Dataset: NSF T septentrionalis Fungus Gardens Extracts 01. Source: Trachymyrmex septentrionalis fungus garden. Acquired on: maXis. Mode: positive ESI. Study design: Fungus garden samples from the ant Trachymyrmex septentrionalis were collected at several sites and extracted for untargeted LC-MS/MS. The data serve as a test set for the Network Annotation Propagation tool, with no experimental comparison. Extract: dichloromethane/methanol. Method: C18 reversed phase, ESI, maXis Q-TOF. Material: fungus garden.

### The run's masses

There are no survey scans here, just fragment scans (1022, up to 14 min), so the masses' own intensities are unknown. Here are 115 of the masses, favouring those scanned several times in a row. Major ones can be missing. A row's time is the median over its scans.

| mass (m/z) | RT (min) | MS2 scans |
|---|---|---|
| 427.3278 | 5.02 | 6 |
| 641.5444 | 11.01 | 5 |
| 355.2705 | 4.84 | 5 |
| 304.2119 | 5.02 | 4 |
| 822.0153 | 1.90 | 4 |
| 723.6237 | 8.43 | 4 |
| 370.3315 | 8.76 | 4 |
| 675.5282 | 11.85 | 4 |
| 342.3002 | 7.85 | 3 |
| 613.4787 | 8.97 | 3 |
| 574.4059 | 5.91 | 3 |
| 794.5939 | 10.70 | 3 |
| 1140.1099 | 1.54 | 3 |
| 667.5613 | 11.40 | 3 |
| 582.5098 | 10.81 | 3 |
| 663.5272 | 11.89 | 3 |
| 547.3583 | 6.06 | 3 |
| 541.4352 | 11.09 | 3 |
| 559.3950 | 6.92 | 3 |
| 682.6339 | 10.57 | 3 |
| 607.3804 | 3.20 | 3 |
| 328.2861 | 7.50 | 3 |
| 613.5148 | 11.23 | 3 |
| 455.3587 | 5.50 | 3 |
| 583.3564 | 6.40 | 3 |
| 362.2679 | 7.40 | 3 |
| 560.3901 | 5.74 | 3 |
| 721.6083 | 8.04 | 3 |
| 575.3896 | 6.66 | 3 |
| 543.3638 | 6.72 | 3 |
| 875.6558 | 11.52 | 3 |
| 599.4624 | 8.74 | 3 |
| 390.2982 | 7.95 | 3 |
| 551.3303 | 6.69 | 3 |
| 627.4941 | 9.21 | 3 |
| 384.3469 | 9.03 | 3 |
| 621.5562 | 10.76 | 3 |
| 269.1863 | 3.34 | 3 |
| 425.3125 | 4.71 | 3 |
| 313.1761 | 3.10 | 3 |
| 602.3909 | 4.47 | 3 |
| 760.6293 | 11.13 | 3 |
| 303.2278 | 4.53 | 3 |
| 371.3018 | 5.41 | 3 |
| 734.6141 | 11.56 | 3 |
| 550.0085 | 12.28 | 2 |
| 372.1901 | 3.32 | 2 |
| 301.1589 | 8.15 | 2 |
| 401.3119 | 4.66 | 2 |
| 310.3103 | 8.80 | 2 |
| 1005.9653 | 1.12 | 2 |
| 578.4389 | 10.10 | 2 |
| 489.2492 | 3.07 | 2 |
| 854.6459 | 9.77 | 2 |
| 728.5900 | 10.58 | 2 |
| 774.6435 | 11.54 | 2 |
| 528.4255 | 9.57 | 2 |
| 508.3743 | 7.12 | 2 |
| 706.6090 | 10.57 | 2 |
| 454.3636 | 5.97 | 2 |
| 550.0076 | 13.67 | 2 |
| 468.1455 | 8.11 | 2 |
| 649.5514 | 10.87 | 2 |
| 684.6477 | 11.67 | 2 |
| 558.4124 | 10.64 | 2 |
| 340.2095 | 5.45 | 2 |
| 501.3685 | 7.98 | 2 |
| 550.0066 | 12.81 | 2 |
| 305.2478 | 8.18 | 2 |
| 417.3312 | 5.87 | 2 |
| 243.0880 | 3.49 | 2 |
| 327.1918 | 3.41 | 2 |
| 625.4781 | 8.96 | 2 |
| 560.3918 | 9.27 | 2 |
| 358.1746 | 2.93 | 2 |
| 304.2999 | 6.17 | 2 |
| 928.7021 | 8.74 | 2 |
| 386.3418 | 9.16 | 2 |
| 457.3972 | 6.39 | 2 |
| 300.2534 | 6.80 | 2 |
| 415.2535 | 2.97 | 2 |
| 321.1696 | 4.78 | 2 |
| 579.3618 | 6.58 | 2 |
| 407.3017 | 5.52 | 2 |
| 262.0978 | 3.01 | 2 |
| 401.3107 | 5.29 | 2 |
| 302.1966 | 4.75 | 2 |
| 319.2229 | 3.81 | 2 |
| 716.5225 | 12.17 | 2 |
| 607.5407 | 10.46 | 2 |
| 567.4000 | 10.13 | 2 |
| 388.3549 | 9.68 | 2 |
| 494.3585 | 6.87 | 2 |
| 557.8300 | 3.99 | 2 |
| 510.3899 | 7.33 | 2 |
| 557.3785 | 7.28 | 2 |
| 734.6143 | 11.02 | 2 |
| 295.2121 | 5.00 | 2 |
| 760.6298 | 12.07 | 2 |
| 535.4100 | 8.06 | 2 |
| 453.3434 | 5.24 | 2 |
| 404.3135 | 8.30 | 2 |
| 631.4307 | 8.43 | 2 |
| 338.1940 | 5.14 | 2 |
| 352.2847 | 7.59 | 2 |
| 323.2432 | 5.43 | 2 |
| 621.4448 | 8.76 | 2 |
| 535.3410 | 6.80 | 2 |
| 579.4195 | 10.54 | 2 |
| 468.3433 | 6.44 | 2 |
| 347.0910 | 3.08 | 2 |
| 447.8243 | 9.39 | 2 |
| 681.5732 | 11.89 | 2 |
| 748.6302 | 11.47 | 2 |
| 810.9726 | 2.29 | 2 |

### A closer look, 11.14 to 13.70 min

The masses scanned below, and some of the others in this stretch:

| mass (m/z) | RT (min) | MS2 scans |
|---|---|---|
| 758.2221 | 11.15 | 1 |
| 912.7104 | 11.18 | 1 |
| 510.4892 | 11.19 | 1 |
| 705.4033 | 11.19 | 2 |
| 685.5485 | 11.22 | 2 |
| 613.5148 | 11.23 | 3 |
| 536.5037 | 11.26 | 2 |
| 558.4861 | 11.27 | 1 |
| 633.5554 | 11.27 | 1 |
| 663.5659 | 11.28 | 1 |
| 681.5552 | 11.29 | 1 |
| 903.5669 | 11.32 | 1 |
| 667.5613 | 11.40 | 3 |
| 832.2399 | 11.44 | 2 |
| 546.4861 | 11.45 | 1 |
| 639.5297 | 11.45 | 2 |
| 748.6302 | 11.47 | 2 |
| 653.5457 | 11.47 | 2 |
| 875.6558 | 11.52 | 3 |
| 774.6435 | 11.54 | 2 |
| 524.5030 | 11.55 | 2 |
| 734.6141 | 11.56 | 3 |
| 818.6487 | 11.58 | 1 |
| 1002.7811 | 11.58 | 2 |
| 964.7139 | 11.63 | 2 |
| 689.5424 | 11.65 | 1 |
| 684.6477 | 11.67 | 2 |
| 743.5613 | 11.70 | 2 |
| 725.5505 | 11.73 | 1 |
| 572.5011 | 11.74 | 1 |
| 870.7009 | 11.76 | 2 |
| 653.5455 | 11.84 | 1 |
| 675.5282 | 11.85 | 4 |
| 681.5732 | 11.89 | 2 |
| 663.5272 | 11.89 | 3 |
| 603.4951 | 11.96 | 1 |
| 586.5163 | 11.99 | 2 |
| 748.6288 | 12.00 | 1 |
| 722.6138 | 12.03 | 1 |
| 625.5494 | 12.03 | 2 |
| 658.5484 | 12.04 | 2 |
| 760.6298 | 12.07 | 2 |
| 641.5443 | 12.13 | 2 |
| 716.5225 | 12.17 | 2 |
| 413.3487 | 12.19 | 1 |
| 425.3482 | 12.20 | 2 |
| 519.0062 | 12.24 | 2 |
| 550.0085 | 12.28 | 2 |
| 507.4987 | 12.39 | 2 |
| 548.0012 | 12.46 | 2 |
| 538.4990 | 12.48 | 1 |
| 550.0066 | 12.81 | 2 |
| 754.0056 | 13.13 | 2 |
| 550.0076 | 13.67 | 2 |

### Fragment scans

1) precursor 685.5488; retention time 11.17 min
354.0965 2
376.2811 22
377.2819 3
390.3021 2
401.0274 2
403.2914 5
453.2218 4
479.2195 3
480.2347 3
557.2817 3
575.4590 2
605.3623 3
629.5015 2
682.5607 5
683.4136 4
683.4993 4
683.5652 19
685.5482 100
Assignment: Ion formula C40H74N2NaO5+; adduct and structure open. A better scan would help confirm this.

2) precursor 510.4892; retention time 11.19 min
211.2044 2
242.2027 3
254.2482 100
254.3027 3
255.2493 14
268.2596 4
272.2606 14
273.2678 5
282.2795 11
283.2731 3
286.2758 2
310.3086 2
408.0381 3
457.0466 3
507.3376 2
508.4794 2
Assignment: Tentative composition C32H64NO3+. A better scan would help confirm this.
Peak formulas, by exact mass:
m/z 282.2795 C18H36NO+
m/z 254.2482 C16H32NO+

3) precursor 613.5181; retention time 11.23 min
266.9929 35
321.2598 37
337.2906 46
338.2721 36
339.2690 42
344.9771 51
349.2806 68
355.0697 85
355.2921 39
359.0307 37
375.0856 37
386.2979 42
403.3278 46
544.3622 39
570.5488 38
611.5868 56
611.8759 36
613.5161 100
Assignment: Tentative composition C40H69O4+. Some main peaks are unassigned, so the spectrum may be mixed.

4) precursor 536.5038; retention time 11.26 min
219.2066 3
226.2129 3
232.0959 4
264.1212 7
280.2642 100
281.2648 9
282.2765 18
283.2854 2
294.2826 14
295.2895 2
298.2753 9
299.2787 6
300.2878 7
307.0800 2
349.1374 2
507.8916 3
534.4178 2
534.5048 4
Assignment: Probably Cer 34:2;O2, C34H65NO3, as [M+H]+. A better scan would help confirm this.
Peak formulas, by exact mass:
m/z 280.2642 C18H34NO+

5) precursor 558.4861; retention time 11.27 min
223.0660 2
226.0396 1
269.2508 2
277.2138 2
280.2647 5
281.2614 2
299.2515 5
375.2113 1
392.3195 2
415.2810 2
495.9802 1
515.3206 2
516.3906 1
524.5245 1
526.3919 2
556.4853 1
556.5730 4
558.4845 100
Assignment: Comes out with scan 4, and together they fit one molecule, C34H65NO3, as [M+H]+ there and [M+Na]+ here. The ion is then C34H65NNaO3+.

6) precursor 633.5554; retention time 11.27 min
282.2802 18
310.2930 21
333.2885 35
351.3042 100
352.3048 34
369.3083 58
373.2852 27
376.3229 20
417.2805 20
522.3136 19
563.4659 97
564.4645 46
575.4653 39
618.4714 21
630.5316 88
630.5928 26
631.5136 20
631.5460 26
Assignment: Tentative composition C39H73N2O4+. Some main peaks are unassigned, so the spectrum may be mixed.

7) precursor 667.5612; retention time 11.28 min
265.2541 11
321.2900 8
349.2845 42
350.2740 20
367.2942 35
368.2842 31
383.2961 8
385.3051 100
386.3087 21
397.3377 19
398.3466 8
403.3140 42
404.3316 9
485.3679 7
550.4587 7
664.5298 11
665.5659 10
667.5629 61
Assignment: Tentative composition C39H75N2O6+. A better scan would help confirm this.
Peak formulas, by exact mass:
m/z 667.5629 C39H75N2O6+ precursor
m/z 385.3051 C21H41N2O4+
m/z 367.2942 C21H39N2O3+
m/z 349.2845 C21H37N2O2+
m/z 321.2900 C20H37N2O+

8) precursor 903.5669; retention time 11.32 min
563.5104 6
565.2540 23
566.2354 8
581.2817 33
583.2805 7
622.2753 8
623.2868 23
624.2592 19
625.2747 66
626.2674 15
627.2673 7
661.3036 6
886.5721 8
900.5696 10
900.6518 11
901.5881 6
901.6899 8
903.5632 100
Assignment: Tentative composition C55H75N4O7+. A better scan would help confirm this.
Peak formulas, by exact mass:
m/z 903.5632 C55H75N4O7+ precursor
m/z 661.3036 C39H41N4O6+
m/z 625.2747 C36H39N3O7+•
m/z 624.2592 C35H36N4O7+•
m/z 623.2868 C36H39N4O6+
m/z 622.2753 C36H38N4O6+•
m/z 583.2805 C35H39N2O6+
m/z 565.2540 C34H35N3O5+•

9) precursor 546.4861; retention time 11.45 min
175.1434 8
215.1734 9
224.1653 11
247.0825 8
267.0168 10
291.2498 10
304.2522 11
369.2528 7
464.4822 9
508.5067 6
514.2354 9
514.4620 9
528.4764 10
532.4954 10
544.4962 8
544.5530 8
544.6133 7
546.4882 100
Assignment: Tentative composition C33H65NNaO3+. Another ion of the same compound would help confirm this.

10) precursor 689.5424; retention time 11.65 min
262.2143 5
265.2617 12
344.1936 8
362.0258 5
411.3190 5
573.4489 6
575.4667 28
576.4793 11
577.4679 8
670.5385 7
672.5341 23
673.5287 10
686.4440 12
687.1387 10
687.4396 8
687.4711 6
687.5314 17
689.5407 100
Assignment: Tentative composition C39H74N2NaO6+. Another ion of the same compound would help confirm this.

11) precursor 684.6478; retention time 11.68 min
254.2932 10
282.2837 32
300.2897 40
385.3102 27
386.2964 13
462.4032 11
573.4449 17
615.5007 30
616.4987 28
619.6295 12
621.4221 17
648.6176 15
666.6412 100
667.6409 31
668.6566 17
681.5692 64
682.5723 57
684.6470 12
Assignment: Probably Cer 42:0;O4, C42H85NO5, as [M+H]+.

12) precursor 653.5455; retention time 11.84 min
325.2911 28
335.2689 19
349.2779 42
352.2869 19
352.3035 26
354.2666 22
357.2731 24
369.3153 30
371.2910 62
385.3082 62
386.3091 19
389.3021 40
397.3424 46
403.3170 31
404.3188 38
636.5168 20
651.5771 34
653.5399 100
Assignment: Mass differences fit NH3 to 636.5168.

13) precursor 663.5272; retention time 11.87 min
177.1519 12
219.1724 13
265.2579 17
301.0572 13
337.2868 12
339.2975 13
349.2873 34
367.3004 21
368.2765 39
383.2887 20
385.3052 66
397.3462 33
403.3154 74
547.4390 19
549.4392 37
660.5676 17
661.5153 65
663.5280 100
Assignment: Tentative composition C37H72N2NaO6+. Another ion of the same compound would help confirm this.
Peak formulas, by exact mass:
m/z 663.5280 C37H72N2NaO6+ precursor
m/z 403.3154 C21H43N2O5+
m/z 368.2765 C19H39NNaO4+
m/z 339.2975 C18H40N2NaO2+
m/z 219.1724 C13H24NaO+
m/z 177.1519 C12H19N+•

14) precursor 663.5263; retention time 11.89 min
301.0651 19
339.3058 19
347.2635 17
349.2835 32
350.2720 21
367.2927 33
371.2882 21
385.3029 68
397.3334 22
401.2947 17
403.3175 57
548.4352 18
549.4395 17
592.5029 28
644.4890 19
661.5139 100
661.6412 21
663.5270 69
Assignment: Tentative composition C37H72N2NaO6+. Another ion of the same compound would help confirm this.

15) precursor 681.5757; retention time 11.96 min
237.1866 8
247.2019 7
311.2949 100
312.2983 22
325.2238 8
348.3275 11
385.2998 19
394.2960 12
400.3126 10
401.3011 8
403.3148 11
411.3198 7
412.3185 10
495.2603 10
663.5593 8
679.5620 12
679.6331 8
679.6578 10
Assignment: Tentative composition C40H77N2O6+. A better scan would help confirm this.
Peak formulas, by exact mass:
m/z 411.3198 C23H43N2O4+
m/z 403.3148 C21H43N2O5+
m/z 401.3011 C21H41N2O5+
m/z 394.2960 C23H40NO4+
m/z 311.2949 C20H39O2+
m/z 247.2019 C12H27N2O3+
Ranked candidates for C40H76N2O6 [M+H]+:
CCCCCCCCCCCCCC(CC(=O)NC(CCCN)C(=O)O)OC(=O)C(O)CCCCCCCCC1CC1CCCCCC, p=11%
CCCCCCCCCCCCCC(CC(=O)NC(CCCN)C(=O)O)OC(=O)CC(O)CCCCCCCC1CC1CCCCCC, p=3%
not listed, p=86%

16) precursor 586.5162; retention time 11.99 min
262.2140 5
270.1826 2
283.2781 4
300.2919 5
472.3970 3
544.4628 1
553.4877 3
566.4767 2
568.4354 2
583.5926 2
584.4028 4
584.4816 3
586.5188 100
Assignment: Ion formula C36H69NNaO3+; adduct and structure open. Another ion of the same compound would help confirm this.

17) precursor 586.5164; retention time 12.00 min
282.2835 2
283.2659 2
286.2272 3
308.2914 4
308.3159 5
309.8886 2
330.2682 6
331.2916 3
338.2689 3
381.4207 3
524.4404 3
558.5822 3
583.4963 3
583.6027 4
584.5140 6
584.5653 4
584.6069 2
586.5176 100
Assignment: Ion formula C36H69NNaO3+; adduct and structure open. Another ion of the same compound would help confirm this.

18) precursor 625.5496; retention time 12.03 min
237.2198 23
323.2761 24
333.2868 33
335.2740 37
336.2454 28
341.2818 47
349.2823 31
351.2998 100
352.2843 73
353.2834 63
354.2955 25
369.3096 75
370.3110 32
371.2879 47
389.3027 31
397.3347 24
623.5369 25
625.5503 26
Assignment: Tentative composition C37H73N2O5+.

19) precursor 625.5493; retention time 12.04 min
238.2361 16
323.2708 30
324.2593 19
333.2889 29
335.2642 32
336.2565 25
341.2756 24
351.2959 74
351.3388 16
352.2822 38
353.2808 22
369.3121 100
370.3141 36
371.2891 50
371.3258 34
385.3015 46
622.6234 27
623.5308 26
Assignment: Tentative composition C37H73N2O5+.

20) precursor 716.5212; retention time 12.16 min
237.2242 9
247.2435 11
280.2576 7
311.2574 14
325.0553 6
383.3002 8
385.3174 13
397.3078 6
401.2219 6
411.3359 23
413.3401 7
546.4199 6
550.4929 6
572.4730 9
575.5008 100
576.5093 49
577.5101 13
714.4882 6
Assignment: [M+H]+ of PE 34:2, C39H74NO8P (rule-based lipid annotation).
Peak formulas, by exact mass:
m/z 576.5093 C33H71NO4P+
m/z 575.5008 C37H67O4+
m/z 550.4929 C31H69NO4P+
m/z 397.3078 C20H46O5P+
m/z 311.2574 C19H35O3+

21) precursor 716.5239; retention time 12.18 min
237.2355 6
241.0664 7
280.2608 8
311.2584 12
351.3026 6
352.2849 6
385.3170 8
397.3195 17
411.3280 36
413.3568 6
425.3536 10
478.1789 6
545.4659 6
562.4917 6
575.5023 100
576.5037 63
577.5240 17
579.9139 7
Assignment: PE 34:2, C39H74NO8P, [M+H]+; phosphatidylethanolamine by its class-specific fragments.
Peak formulas, by exact mass:
m/z 575.5023 C37H67O4+
m/z 352.2849 C21H38NO3+
m/z 311.2584 C19H35O3+

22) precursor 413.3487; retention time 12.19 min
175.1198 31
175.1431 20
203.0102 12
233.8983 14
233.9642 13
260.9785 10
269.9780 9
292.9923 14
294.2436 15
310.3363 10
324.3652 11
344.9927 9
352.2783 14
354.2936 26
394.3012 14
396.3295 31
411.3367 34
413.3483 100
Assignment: Tentative composition C22H45N4O3+. A better scan would help confirm this.

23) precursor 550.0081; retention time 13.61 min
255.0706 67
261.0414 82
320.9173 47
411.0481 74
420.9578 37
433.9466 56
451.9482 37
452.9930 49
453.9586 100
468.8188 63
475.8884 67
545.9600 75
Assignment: Likely inorganic or metal-containing ion.

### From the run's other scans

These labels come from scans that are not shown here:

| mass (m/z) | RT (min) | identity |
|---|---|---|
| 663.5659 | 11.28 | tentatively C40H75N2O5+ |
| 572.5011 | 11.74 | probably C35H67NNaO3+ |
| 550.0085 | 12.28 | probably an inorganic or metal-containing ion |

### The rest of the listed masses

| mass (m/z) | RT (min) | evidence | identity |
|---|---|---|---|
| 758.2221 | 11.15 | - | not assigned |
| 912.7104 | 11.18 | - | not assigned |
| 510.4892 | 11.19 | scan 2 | tentatively C32H64NO3+ |
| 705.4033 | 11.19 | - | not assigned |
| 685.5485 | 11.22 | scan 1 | probably C40H74N2NaO5+ |
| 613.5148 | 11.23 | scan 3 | tentatively C40H69O4+ (the spectrum may be mixed) |
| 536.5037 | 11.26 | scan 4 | likely Cer 34:2;O2, C34H65NO3 [M+H]+ |
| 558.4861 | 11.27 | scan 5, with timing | probably [M+Na]+ of the molecule that gives 536.5037 (likely Cer 34:2;O2) |
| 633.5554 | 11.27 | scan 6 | tentatively C39H73N2O4+ (the spectrum may be mixed) |
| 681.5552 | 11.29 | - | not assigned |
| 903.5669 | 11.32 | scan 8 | tentatively C55H75N4O7+ |
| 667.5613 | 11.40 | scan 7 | tentatively C39H75N2O6+ |
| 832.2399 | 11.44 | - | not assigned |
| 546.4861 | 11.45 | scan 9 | tentatively C33H65NNaO3+ |
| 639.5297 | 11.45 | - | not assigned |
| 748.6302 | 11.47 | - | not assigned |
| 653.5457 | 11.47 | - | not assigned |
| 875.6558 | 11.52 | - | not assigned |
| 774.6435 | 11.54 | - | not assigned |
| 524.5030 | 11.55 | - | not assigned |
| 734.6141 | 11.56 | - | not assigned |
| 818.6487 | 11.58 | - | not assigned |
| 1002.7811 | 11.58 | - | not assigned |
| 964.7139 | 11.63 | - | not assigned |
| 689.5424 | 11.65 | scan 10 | tentatively C39H74N2NaO6+ |
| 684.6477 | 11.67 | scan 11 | likely Cer 42:0;O4, C42H85NO5 [M+H]+ |
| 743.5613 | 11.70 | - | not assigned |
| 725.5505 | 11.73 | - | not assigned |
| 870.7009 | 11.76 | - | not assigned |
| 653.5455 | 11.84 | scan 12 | not assigned |
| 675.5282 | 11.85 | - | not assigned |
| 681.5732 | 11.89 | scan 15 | tentatively C40H77N2O6+ |
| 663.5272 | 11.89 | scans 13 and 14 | tentatively C37H72N2NaO6+ |
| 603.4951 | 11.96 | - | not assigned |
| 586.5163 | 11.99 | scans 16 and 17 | probably C36H69NNaO3+ |
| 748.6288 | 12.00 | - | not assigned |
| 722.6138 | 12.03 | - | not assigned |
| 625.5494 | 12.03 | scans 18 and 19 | tentatively C37H73N2O5+ |
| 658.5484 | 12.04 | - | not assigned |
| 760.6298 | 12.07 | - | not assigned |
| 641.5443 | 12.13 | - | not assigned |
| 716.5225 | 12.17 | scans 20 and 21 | PE 34:2, C39H74NO8P [M+H]+ |
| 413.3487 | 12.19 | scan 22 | tentatively C22H45N4O3+ |
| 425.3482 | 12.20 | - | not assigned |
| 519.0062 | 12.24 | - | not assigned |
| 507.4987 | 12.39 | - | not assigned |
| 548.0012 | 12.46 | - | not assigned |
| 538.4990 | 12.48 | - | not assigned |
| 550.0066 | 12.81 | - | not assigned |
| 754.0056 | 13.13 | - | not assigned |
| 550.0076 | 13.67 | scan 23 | probably an inorganic or metal-containing ion |

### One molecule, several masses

- At 11.26 min, 2 masses probably come from one molecule, likely Cer 34:2;O2 (C34H65NO3): 536.5037 [M+H]+ and 558.4861 [M+Na]+.